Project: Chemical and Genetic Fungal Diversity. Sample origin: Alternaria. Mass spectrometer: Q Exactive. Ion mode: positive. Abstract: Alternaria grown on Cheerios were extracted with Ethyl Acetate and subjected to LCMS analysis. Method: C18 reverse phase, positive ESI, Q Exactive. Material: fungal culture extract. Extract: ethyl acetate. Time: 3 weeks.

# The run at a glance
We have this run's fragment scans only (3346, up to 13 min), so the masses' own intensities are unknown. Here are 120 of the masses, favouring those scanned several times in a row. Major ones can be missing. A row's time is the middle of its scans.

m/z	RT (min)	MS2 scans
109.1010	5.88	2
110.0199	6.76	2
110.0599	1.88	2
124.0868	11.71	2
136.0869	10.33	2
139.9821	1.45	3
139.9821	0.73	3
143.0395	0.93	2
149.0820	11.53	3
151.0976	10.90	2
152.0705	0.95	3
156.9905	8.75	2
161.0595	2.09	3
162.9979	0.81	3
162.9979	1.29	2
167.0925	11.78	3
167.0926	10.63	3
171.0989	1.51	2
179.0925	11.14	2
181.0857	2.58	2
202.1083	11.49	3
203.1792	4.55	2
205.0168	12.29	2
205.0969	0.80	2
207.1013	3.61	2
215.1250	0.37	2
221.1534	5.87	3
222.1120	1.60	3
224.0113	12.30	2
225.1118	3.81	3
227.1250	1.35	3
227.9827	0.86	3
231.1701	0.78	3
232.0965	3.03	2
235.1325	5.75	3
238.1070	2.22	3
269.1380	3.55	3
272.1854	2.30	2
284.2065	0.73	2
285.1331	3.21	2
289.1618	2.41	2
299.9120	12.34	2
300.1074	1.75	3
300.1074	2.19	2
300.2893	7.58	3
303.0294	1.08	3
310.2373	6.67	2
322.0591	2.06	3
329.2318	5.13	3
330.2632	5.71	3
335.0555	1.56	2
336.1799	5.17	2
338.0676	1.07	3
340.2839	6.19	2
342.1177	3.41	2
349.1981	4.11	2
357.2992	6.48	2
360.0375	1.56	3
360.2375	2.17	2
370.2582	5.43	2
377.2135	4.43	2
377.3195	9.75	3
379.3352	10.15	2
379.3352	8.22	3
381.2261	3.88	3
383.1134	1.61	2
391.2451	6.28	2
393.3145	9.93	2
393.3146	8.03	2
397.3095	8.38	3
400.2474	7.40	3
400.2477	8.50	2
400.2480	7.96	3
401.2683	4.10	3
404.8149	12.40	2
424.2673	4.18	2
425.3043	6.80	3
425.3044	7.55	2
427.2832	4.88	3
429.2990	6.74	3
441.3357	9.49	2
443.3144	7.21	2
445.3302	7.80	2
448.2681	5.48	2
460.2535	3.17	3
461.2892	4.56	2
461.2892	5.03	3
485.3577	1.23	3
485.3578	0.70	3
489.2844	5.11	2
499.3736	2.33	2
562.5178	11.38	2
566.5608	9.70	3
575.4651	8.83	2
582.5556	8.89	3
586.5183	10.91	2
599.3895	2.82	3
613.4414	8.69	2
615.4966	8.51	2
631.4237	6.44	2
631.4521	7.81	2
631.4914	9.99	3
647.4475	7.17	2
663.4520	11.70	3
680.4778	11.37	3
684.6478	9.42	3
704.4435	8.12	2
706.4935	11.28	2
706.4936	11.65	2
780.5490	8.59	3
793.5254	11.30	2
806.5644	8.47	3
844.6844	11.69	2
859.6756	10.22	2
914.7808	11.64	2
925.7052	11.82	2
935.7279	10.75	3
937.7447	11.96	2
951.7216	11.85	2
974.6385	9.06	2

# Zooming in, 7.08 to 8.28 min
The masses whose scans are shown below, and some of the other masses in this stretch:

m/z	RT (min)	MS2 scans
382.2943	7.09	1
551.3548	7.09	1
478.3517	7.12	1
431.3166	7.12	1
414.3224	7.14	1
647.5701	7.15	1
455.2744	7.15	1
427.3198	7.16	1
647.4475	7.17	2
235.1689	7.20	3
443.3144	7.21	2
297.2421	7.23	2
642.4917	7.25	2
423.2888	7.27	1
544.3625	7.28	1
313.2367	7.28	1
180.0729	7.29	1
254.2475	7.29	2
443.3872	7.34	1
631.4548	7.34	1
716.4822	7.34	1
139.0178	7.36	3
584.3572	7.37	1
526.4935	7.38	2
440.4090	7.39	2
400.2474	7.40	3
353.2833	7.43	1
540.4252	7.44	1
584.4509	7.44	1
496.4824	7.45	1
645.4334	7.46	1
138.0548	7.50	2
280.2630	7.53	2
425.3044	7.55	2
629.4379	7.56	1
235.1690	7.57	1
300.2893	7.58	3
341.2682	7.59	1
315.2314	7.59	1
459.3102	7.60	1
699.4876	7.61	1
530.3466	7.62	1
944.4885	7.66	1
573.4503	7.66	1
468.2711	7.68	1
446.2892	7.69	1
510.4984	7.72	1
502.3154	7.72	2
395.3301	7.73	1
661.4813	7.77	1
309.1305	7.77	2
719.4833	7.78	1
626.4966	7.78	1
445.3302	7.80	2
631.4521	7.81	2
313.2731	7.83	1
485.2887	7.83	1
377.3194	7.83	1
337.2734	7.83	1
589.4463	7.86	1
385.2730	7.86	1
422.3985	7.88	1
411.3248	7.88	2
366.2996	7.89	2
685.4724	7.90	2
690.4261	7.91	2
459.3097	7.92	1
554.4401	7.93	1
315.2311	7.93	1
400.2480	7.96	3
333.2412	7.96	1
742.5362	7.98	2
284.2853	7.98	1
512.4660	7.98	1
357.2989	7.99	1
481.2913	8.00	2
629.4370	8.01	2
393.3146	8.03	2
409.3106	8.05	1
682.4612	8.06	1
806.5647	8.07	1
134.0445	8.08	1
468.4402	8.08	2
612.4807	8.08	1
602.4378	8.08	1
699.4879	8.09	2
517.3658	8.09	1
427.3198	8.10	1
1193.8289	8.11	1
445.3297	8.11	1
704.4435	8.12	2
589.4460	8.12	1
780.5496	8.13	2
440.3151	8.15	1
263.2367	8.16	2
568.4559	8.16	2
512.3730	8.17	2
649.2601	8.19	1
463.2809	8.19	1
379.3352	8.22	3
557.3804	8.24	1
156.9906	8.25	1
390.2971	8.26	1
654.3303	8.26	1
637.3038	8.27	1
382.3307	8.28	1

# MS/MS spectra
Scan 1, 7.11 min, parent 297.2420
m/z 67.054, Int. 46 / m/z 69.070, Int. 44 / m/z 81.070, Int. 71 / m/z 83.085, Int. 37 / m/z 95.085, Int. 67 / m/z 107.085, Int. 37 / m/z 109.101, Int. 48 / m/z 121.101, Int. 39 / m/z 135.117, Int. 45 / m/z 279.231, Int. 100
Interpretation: Precursor loses H2O to 279.231. Tentatively the lipid FA 18:1;O2 (C18H34O4, [M+H-H2O]+). (p = 0.54)

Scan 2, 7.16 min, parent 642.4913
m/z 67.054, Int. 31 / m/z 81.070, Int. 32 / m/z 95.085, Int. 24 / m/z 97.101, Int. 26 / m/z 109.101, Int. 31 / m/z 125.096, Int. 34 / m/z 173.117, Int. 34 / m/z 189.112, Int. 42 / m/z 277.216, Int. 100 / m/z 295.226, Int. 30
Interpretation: Best ion formula, uncertain: C36H68NO8+. A better scan would help confirm this. (p = 0.73)

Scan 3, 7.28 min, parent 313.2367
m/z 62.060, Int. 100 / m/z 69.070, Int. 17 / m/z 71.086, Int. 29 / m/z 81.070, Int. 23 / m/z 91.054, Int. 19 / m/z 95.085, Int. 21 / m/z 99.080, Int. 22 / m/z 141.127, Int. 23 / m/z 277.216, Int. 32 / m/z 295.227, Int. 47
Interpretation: Precursor loses H2O to 295.227, 2 H2O to 277.216. C18H33O4+; most likely C18H32O4 as [M+H]+. No structure assigned. (p = 0.84)

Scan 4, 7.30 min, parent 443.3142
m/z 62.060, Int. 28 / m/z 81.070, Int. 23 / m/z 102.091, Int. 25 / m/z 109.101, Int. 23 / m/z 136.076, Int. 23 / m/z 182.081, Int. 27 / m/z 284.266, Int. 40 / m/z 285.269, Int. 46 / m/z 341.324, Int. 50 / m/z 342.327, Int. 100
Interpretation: Best ion formula, uncertain: C28H43O4+. A better scan would help confirm this. (p = 0.81)

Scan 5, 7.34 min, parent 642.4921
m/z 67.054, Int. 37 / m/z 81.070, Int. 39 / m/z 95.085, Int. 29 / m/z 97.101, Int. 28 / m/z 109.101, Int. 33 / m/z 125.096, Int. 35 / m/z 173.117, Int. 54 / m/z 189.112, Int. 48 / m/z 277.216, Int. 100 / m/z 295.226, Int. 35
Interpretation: Best ion formula, uncertain: C36H68NO8+. Another ion of the same compound would help confirm this. (p = 0.82)

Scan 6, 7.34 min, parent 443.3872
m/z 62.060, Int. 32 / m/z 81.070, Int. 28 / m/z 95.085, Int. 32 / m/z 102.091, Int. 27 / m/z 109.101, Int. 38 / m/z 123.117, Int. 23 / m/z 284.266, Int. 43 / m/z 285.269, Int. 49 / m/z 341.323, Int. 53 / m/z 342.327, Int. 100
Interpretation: Composition C30H51O2+; not identified further. (p = 1.00).
Chance of each structure for C30H50O2 [M+H]+:
- 6% Betulin, C=C(C)C1CCC2(CO)CCC3(C)C(CCC4C5(C)CCC(O)C(C)(C)C5CCC43C)C12
- 5% Dipterocarpol, CC(C)=CCCC(C)(O)C1CCC2(C)C1CCC1C3(C)CCC(=O)C(C)(C)C3CCC12C
- 4% Cycloart-25-ene-3|A,24-diol, C=C(C)C(O)CCC(C)C1CCC2(C)C3CCC4C(C)(C)C(O)CCC45CC35CCC12C
- 85% other

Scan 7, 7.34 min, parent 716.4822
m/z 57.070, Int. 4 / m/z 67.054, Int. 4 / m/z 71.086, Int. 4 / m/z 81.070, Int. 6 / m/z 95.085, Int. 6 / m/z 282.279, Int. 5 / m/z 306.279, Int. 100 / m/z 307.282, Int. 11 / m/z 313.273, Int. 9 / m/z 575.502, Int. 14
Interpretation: Best ion formula, uncertain: C38H71NO9P+. Another ion of the same compound would help confirm this. (p = 0.66)

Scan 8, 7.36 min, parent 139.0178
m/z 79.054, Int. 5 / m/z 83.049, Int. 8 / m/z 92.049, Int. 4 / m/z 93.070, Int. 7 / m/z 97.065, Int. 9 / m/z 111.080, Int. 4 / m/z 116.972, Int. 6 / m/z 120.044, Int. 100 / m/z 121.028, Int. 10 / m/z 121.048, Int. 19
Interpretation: Formula: undetermined. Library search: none.

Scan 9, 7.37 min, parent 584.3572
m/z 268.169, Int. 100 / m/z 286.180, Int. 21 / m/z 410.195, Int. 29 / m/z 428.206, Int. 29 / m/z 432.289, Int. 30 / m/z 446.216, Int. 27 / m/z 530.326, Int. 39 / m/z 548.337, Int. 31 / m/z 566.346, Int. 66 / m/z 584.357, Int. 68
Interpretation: Best ion formula, uncertain: C34H50NO7+. (p = 0.77)

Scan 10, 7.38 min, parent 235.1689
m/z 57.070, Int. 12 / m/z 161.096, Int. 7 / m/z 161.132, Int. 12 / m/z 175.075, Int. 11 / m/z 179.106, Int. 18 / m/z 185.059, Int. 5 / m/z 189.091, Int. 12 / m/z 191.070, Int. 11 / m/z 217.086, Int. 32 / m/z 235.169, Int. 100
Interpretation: Precursor loses C4H8 to 179.106. C15H23O2+; most likely C15H22O2 as [M+H]+. No structure assigned.

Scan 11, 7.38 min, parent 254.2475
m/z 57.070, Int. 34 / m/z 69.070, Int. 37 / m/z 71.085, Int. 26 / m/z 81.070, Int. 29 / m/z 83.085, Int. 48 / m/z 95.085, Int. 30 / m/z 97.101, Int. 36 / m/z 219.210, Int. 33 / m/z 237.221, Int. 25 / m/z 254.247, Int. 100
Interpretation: Precursor loses NH3 to 237.221, H2O + NH3 to 219.210. C16H32NO+; most likely C16H31NO as [M+H]+. No structure assigned. (p = 0.75) Likely class: Fatty Acyls.

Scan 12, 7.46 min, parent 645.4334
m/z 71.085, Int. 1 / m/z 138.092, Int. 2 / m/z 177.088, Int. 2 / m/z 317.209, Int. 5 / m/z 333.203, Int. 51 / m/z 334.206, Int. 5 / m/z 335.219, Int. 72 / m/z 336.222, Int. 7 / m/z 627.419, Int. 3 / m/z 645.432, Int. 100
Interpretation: C36H62NaO8+; most likely C36H62O8 as [M+Na]+. No structure assigned. (p = 0.96)

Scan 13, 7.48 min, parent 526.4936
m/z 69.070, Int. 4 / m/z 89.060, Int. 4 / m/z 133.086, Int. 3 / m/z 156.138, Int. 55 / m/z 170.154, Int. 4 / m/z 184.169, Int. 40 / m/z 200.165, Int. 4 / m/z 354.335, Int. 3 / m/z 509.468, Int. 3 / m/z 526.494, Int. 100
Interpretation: Best ion formula, uncertain: C31H64N3O3+. A better scan would help confirm this. (p = 0.66)

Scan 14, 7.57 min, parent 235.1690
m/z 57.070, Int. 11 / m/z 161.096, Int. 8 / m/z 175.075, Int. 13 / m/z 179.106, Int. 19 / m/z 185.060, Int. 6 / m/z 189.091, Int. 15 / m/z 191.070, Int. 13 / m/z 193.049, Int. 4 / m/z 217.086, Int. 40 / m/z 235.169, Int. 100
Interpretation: Precursor loses C4H8 to 179.106. C15H23O2+; most likely C15H22O2 as [M+H]+. No structure assigned.

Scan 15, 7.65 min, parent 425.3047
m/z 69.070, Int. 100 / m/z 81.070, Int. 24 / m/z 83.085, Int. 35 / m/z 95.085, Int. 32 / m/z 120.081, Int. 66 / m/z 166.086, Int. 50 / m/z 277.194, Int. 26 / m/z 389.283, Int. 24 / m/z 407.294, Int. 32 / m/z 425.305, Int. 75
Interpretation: Precursor loses H2O to 407.294, 2 H2O to 389.283. By mass alone: 120.081 C8H10N+, 95.085 C7H11+, 83.085 C6H11+, 81.070 C6H9+, 69.070 C5H9+. Commonly read as 120.081 (phenylalanine immonium), though other structures fit. Formula: undetermined. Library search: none.

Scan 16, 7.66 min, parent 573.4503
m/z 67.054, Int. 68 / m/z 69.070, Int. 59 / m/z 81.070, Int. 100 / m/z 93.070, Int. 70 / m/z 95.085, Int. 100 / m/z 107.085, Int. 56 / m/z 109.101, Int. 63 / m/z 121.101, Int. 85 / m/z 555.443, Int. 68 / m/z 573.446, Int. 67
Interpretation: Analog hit: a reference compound | CC(=O)OC(C)(C)C1CCC(C)(C2CCC3(C)C2CCC2C4(C)CCC(O)C(C)(C)C4CCC23C)O1 | [M+H]+ | delta +70.0419 | +C4H6O. Ion C36H61O5+, neutral C36H60O5. The formula is firmer than the structure.

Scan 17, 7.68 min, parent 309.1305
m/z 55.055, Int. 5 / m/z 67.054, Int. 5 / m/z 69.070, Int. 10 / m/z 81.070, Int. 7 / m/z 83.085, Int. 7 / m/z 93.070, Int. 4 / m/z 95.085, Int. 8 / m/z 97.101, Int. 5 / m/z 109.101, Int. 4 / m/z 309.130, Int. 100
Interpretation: C14H22NaO6+; most likely C14H22O6 as [M+Na]+. No structure assigned. (p = 0.73)

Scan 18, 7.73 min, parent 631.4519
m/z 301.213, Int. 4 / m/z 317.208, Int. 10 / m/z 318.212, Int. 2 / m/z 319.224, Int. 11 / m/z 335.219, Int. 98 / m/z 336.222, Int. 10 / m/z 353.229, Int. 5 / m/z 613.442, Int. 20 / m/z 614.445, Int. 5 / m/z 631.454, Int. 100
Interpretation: Precursor loses H2O to 613.442. C36H64NaO7+; most likely C36H64O7 as [M+Na]+. No structure assigned. (p = 0.86) Likely class: Fatty Acyls.

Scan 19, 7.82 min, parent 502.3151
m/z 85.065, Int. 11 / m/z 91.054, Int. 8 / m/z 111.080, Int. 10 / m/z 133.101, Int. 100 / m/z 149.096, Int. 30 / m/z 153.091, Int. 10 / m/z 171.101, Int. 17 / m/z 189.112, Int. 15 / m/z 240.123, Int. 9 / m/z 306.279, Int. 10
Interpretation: [M+NH4]+ of C29H40O6, probably CCCc1ccc(C2OC(C(O)CO)C3OC(c4ccc(CCC)cc4)OC(CCC)C3O2)cc1. (p = 0.79). Likely class: Benzene and substituted derivatives.
Chance of each structure for C29H40O6 [M+NH4]+:
- 79% CCCc1ccc(C2OC(C(O)CO)C3OC(c4ccc(CCC)cc4)OC(CCC)C3O2)cc1
- 21% other

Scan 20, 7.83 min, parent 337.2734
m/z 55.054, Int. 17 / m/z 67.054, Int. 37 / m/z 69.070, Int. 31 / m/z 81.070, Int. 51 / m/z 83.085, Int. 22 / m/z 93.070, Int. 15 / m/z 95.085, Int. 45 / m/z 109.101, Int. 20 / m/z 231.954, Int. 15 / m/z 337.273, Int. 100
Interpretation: Tentatively the lipid MG 18:2 (C21H38O4, [M+H-H2O]+). (p = 0.69)

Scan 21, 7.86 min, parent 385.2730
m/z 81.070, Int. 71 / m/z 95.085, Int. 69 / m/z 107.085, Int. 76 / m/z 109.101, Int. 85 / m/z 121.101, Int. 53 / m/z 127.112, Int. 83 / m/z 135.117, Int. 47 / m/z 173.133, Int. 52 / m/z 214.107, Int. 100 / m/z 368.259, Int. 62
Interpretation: Composition C25H37O3+; not identified further. (p = 0.93)

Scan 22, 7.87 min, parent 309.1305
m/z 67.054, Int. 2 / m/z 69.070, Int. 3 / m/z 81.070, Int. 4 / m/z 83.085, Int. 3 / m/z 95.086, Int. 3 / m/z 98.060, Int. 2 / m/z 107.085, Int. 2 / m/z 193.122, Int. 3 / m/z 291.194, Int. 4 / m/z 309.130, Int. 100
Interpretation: C14H22NaO6+; most likely C14H22O6 as [M+Na]+. No structure assigned. (p = 0.76)

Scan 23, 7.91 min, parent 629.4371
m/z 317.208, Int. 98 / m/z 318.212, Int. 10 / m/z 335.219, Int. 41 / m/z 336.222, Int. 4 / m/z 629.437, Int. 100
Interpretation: C36H62NaO7+; most likely C36H62O7 as [M+Na]+. No structure assigned. (p = 0.88) Likely class: Fatty Acyls.

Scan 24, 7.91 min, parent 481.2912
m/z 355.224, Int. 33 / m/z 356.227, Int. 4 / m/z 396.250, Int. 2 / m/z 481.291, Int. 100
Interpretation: C28H42NaO5+; most likely C28H42O5 as [M+Na]+. No structure assigned. (p = 0.84) Likely class: Prenol lipids.

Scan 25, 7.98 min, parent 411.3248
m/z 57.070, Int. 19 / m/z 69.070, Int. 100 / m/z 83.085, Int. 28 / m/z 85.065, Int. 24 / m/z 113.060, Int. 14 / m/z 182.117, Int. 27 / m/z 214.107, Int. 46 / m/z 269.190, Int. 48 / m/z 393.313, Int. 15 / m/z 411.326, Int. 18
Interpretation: Precursor loses H2O to 393.313. Composition C28H43O2+; not identified further. A better scan would help confirm this. (p = 0.97)

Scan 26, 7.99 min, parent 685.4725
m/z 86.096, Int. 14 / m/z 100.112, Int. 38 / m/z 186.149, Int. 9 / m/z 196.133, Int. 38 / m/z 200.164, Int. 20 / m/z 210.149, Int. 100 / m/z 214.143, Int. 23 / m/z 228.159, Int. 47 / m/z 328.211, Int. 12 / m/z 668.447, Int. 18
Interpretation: Precursor loses NH3 to 668.447. C35H65N4O9+; most likely C35H61N3O9 as [M+NH4]+. No structure assigned. (p = 1.00). Likely class: Peptidomimetics.
Chance of each structure for C35H61N3O9 [M+NH4]+:
- 10% Enniatin A1, CCC(C)C1C(=O)OC(C(C)C)C(=O)N(C)C(C(C)CC)C(=O)OC(C(C)C)C(=O)N(C)C(C(C)C)C(=O)OC(C(C)C)C(=O)N1C
- 3% CCC(C)C1C(=O)OC(C(C)C)C(=O)N(C)C(CC(C)C)C(=O)OC(C(C)C)C(=O)N(C)C(C(C)C)C(=O)OC(C(C)C)C(=O)N1C
- 87% other

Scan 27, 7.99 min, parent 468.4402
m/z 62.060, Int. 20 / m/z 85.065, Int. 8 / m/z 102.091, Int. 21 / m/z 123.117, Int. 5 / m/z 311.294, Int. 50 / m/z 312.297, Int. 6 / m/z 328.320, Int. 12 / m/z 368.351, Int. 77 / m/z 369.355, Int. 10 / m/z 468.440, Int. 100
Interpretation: Likely CCCCCCCCCCCCCCCCCC(=O)OCCN1C(C)(C)CC(O)CC1(C)C or a close isomer (C29H57NO3, [M+H]+). (p = 0.72) Likely class: Fatty Acyls.

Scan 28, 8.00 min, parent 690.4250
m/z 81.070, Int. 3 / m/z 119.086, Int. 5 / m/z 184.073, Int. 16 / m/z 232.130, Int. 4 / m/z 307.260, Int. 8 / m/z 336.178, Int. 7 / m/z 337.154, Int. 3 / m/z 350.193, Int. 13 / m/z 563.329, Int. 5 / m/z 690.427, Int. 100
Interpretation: Comes out with scan 26, and together they fit one molecule, C35H61N3O9, as [M+NH4]+ there and [M+Na]+ here. Going by this scan only: By mass alone: 119.086 C9H11+, 81.070 C6H9+. Formula: undetermined. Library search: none.

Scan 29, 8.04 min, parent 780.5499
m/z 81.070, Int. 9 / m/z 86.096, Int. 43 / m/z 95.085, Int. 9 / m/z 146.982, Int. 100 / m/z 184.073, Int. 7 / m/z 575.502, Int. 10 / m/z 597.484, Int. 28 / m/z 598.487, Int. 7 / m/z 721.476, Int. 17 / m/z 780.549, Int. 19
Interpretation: Precursor loses C3H9N to 721.476. C42H80NNaO8P+; most likely C42H80NO8P as [M+Na]+. No structure assigned. (p = 0.89) Likely class: Glycerophospholipids.

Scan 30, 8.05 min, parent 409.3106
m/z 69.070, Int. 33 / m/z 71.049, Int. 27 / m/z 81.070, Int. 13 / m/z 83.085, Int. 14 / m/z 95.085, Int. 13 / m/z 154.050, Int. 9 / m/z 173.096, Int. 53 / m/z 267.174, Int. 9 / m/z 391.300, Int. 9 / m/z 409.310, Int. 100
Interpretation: Precursor loses H2O to 391.300. Best ion formula, uncertain: C28H41O2+. Possibly formed in the source. (p = 0.59)

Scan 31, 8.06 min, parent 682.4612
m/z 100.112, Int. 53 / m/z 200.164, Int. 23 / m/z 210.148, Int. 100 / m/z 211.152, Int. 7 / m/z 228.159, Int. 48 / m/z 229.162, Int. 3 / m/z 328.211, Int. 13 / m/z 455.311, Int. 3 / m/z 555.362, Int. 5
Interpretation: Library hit: Enniatin A; C36H63N3O9; [M+H]+; CCC(C)C1C(=O)OC(C(C)C)C(=O)N(C)C(C(C)CC)C(=O)OC(C(C)C)C(=O)N(C)C(C(C)CC)C(=O)OC(C(C)C)C(=O)N1C. No standard was run, so an isomer is possible. Class: Organic acids and derivatives / Peptidomimetics.

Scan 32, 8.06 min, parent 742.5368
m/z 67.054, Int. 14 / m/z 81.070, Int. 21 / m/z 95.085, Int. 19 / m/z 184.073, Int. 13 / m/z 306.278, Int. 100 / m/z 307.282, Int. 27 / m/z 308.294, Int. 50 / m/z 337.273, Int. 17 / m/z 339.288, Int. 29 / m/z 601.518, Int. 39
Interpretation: Precursor loses C2H8NO4P to 601.518. Best ion formula, uncertain: C41H77NO8P+. (p = 0.81) Likely class: Glycerophospholipids.

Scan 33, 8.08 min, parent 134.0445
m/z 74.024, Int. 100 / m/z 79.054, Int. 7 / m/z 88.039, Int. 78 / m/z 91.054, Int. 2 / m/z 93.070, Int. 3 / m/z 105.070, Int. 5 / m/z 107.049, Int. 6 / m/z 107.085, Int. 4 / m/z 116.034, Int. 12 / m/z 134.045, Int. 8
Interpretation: C4H7NO4, seen as [M+H]+; assigned to Aspartic acid, NC(CC(=O)O)C(=O)O. (p = 0.96). Likely class: Carboxylic acids and derivatives.
Chance of each structure for C4H7NO4 [M+H]+:
- 96% Aspartic acid, NC(CC(=O)O)C(=O)O
- 4% other

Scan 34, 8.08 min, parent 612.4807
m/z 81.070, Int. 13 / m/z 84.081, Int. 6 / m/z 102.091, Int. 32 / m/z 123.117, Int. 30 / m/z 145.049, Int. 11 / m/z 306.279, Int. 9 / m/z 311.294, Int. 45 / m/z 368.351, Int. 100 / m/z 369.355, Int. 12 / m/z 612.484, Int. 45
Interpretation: Best ion formula, uncertain: C35H66NO7+. (p = 0.62).
Chance of each structure for C35H65NO7 [M+H]+:
- 20% CCCCCCCCCCCCCCCCCC(=O)OCCN1C(C)(C)CC(OC(=O)CCC(=O)OCCO)CC1(C)C (in silico)
- 80% other

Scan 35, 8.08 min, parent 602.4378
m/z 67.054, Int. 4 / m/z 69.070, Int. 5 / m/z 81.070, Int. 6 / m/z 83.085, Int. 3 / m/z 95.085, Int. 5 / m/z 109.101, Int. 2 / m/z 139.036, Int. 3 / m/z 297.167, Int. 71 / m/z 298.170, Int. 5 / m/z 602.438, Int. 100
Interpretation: Best ion formula, uncertain: C34H61NNaO6+. Another ion of the same compound would help confirm this. (p = 0.85)

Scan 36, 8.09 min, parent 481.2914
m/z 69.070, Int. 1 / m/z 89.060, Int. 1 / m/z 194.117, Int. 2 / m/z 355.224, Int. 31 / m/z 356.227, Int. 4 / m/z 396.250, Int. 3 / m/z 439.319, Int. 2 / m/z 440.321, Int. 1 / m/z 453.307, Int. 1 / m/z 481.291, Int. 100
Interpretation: C28H42NaO5+; most likely C28H42O5 as [M+Na]+. No structure assigned. (p = 0.82) Likely class: Prenol lipids.

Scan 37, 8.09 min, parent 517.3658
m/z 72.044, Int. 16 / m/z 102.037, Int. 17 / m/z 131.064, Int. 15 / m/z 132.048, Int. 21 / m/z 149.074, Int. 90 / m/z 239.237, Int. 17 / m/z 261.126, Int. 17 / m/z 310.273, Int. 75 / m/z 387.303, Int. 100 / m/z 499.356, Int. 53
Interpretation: C27H53N2O5S+; most likely C27H52N2O5S as [M+H]+. No structure assigned. (p = 0.98). Likely class: Fatty Acyls.
Chance of each structure for C27H52N2O5S [M+H]+:
- 14% CCCCCCCCCCCCCCCC(=O)SCCNC(=O)CCNC(=O)C(O)C(C)(C)CO (in silico)
- 3% CC(C)CCCCCCCCCCCCC(=O)SCCNC(=O)CCNC(=O)C(O)C(C)(C)CO (in silico)
- 83% other

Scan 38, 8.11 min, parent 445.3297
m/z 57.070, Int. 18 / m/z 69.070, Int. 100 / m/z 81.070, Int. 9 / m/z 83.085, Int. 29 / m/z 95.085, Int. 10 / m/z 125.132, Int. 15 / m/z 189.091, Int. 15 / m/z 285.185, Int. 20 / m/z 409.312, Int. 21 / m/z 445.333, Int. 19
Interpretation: C28H45O4+; most likely C28H44O4 as [M+H]+. No structure assigned. (p = 0.92).
Chance of each structure for C28H44O4 [M+H]+:
- 32% 3beta,5alpha,9alpha-trihydroxyergosta-7,22-dien-6-one, CC(C)C(C)C=CC(C)C1CCC2C3=CC(=O)C4(O)CC(O)CCC4(C)C3(O)CCC21C
- 7% CC(C)C(C)C=CC(C)C1CCC2C1(C)CCC1C23OOC2(C=C3O)CC(O)CCC12C
- 4% 5,9-Epidioxy-3-hydroxyergost-7-en-6-one, CC(C)C(C)CCC(C)C1CCC2C3=CC(=O)C45CC(O)CCC4(C)C3(CCC21C)OO5
- 3% CC(C)C(C)C=CC(C)C1CCC2C1(C)CCC1C23OOC2(CC(O)CCC12C)C1OC13
- 54% other

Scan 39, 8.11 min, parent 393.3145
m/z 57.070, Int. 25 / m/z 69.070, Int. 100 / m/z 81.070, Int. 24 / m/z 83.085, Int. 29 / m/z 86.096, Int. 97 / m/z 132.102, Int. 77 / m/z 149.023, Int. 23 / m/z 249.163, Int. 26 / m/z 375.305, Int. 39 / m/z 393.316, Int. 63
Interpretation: Precursor loses H2O to 375.305. By mass alone: 132.102 C6H14NO2+, 86.096 C5H12N+, 83.085 C6H11+, 69.070 C5H9+, 57.070 C4H9+. Commonly read as 86.096 (leucine or isoleucine immonium), though other structures fit. Formula: undetermined. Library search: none.

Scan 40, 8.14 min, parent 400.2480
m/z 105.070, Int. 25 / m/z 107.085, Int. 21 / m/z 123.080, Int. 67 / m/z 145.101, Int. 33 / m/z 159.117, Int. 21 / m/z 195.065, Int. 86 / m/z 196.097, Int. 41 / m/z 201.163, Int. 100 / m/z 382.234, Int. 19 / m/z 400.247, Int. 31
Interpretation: C24H34NO4+; most likely C24H33NO4 as [M+H]+. No structure assigned. (p = 0.85)

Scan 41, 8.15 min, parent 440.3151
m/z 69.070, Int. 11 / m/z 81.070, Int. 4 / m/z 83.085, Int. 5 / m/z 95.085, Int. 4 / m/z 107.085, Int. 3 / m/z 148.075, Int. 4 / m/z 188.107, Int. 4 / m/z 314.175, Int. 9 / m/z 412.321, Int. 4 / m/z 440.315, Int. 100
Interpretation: Composition C28H42NO3+; not identified further. (p = 0.95)

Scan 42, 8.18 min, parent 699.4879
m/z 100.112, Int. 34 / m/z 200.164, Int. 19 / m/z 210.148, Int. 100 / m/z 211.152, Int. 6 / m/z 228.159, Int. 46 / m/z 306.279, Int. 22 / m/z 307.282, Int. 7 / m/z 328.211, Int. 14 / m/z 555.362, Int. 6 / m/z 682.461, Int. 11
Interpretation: Elutes with scan 31, and together they fit one molecule, C36H63N3O9, as [M+H]+ there and [M+NH4]+ here. [M+NH4]+, C36H63N3O9, C1(C(C)CC)C(=O)OC(C(C)C)C(=O)N(C)C(C(C)CC)C(=O)OC(C(C)C)C(=O)N(C)C(C(C)CC)C(=O)OC(C(C)C)C(=O)N1C, Enniatin A [level 2] Regioisomers cannot be ruled out by MS2. (Organic acids and derivatives > Peptidomimetics)

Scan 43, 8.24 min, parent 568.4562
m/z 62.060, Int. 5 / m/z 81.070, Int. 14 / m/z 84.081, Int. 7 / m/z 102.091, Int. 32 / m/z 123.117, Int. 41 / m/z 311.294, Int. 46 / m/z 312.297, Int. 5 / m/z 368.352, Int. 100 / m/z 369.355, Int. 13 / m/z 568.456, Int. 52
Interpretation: Composition C33H62NO6+; not identified further. (p = 0.99) Likely class: Fatty Acyls.

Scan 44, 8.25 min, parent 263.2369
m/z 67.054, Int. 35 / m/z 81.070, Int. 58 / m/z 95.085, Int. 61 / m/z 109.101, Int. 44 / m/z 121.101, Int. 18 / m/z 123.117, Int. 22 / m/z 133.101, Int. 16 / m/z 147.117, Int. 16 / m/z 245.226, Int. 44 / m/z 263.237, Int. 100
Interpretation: Precursor loses H2O to 245.226. Composition C18H31O+; not identified further. (p = 1.00) Likely class: Fatty Acyls.

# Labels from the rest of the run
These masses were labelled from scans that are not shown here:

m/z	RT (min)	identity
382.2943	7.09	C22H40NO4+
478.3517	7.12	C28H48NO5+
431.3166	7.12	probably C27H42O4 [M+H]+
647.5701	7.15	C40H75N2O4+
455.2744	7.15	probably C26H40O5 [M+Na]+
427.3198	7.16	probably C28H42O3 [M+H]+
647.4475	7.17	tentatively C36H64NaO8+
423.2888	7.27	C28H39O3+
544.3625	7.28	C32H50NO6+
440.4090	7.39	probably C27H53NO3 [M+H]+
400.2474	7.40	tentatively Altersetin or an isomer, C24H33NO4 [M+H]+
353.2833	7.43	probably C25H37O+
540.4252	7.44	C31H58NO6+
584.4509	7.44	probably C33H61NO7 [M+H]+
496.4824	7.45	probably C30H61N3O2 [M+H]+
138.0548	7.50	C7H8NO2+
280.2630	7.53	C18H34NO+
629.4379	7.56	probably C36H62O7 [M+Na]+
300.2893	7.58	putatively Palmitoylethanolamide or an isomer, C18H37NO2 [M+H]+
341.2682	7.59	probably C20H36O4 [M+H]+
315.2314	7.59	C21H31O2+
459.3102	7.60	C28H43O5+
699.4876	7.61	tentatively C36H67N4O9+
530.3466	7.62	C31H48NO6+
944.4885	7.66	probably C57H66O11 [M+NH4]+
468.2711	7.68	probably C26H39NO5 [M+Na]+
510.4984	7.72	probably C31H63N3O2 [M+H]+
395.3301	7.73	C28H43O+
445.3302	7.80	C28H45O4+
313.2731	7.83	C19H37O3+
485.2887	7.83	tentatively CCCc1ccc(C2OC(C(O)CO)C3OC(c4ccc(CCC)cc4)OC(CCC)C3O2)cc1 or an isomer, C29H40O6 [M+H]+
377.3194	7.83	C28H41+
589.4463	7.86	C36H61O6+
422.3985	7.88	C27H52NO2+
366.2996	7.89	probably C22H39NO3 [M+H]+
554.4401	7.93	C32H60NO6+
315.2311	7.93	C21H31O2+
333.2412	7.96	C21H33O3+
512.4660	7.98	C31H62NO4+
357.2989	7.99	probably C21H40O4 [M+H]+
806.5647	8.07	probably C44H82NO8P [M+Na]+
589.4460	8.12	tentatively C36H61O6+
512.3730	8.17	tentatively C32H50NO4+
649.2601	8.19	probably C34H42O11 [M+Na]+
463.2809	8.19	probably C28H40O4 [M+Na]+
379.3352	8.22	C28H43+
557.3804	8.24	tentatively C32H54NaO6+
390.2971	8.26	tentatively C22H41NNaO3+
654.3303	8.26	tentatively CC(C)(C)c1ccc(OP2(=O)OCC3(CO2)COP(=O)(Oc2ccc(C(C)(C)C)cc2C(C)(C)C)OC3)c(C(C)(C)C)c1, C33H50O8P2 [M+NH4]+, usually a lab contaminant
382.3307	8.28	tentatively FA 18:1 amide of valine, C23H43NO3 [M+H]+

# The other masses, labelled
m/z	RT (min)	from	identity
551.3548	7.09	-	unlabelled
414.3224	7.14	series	likely an ethoxylated polymer, in a series 44.026 Da apart in neutral mass
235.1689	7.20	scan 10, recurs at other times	probably C15H22O2 [M+H]+ (perhaps background, or a peak's tail)
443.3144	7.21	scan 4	tentatively C28H43O4+
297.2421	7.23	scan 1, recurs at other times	tentatively FA 18:1;O2, C18H34O4 [M+H-H2O]+ (perhaps background, or a peak's tail)
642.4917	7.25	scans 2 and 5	tentatively C36H68NO8+
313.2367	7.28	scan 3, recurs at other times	probably C18H32O4 [M+H]+ (perhaps background, or a peak's tail)
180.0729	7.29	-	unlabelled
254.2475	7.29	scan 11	probably C16H31NO [M+H]+
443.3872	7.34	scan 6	C30H51O2+
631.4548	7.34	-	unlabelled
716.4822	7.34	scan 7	tentatively C38H71NO9P+
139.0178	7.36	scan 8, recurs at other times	unlabelled (perhaps background, or a peak's tail)
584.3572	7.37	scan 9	tentatively C34H50NO7+
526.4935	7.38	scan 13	tentatively C31H64N3O3+
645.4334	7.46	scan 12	probably C36H62O8 [M+Na]+
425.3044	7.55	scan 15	unlabelled
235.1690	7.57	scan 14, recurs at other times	probably C15H22O2 [M+H]+ (perhaps background, or a peak's tail)
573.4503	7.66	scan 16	probably C36H60O5 [M+H]+
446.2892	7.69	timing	probably [M+H]+ of the molecule that gives 468.2711 (C26H39NO5)
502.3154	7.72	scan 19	likely CCCc1ccc(C2OC(C(O)CO)C3OC(c4ccc(CCC)cc4)OC(CCC)C3O2)cc1, C29H40O6 [M+NH4]+
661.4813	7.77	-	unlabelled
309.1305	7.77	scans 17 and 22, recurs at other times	probably C14H22O6 [M+Na]+ (perhaps background, or a peak's tail)
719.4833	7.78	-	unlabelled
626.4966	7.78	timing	probably [M+NH4]+ of the molecule that gives 631.4521 (C36H64O7)
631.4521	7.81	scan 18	probably C36H64O7 [M+Na]+
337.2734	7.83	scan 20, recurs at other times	tentatively MG 18:2, C21H38O4 [M+H-H2O]+ (perhaps background, or a peak's tail)
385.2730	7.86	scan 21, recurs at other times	C25H37O3+ (perhaps background, or a peak's tail)
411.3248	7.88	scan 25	probably C28H43O2+
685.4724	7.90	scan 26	probably C35H61N3O9 [M+NH4]+
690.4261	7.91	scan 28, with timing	probably [M+Na]+ of the molecule that gives 685.4724 (C35H61N3O9)
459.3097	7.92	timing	probably [M+H]+ of the molecule that gives 481.2913 (C28H42O5)
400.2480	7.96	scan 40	probably C24H33NO4 [M+H]+
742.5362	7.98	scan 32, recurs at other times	tentatively C41H77NO8P+ (perhaps background, or a peak's tail)
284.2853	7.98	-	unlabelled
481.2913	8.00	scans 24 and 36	probably C28H42O5 [M+Na]+
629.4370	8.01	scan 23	probably C36H62O7 [M+Na]+
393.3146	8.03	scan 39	unlabelled
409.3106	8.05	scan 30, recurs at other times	tentatively C28H41O2+ (perhaps background, or a peak's tail)
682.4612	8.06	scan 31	putatively Enniatin A or an isomer, C36H63N3O9 [M+H]+
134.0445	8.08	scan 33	Aspartic acid, C4H7NO4 [M+H]+
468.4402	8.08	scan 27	likely CCCCCCCCCCCCCCCCCC(=O)OCCN1C(C)(C)CC(O)CC1(C)C or an isomer, C29H57NO3 [M+H]+, usually a lab contaminant
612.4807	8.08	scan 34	tentatively C35H66NO7+
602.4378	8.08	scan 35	tentatively C34H61NNaO6+
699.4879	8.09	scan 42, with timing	probably [M+NH4]+ of the molecule that gives 682.4612 (putatively Enniatin A or an isomer)
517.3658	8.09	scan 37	probably C27H52N2O5S [M+H]+
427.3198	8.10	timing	probably [M+H-H2O]+ of the molecule that gives 445.3297 (C28H44O4)
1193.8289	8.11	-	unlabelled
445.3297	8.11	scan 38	probably C28H44O4 [M+H]+
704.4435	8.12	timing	probably [M+Na]+ of the molecule that gives 682.4612 (putatively Enniatin A or an isomer)
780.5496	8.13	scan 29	probably C42H80NO8P [M+Na]+
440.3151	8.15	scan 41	C28H42NO3+
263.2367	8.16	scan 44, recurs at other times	C18H31O+ (perhaps background, or a peak's tail)
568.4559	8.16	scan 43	C33H62NO6+
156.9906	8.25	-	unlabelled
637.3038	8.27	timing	probably [M+H]+ of the molecule that gives 654.3303 (C33H50O8P2), usually a lab contaminant

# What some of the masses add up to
- At 7.68 min, 2 masses probably come from one molecule, C26H39NO5: 468.2711 [M+Na]+ and 446.2892 [M+H]+.
- At 7.81 min, 2 masses probably come from one molecule, C36H64O7: 631.4521 [M+Na]+ and 626.4966 [M+NH4]+.
- At 7.90 min, 2 masses probably come from one molecule, C35H61N3O9: 685.4724 [M+NH4]+ and 690.4261 [M+Na]+.
- At 8.00 min, 2 masses probably come from one molecule, C28H42O5: 481.2913 [M+Na]+ and 459.3097 [M+H]+.
- At 8.06 min, 3 masses probably come from one molecule, putatively Enniatin A or an isomer (C36H63N3O9): 682.4612 [M+H]+, 704.4435 [M+Na]+ and 699.4879 [M+NH4]+.
- At 8.11 min, 2 masses probably come from one molecule, C28H44O4: 445.3297 [M+H]+ and 427.3198 [M+H-H2O]+.
- At 8.26 min, 2 masses probably come from one molecule, tentatively CC(C)(C)c1ccc(OP2(=O)OCC3(CO2)COP(=O)(Oc2ccc(C(C)(C)C)cc2C(C)(C)C)OC3)c(C(C)(C)C)c1 (C33H50O8P2), usually a lab contaminant: 654.3303 [M+NH4]+ and 637.3038 [M+H]+.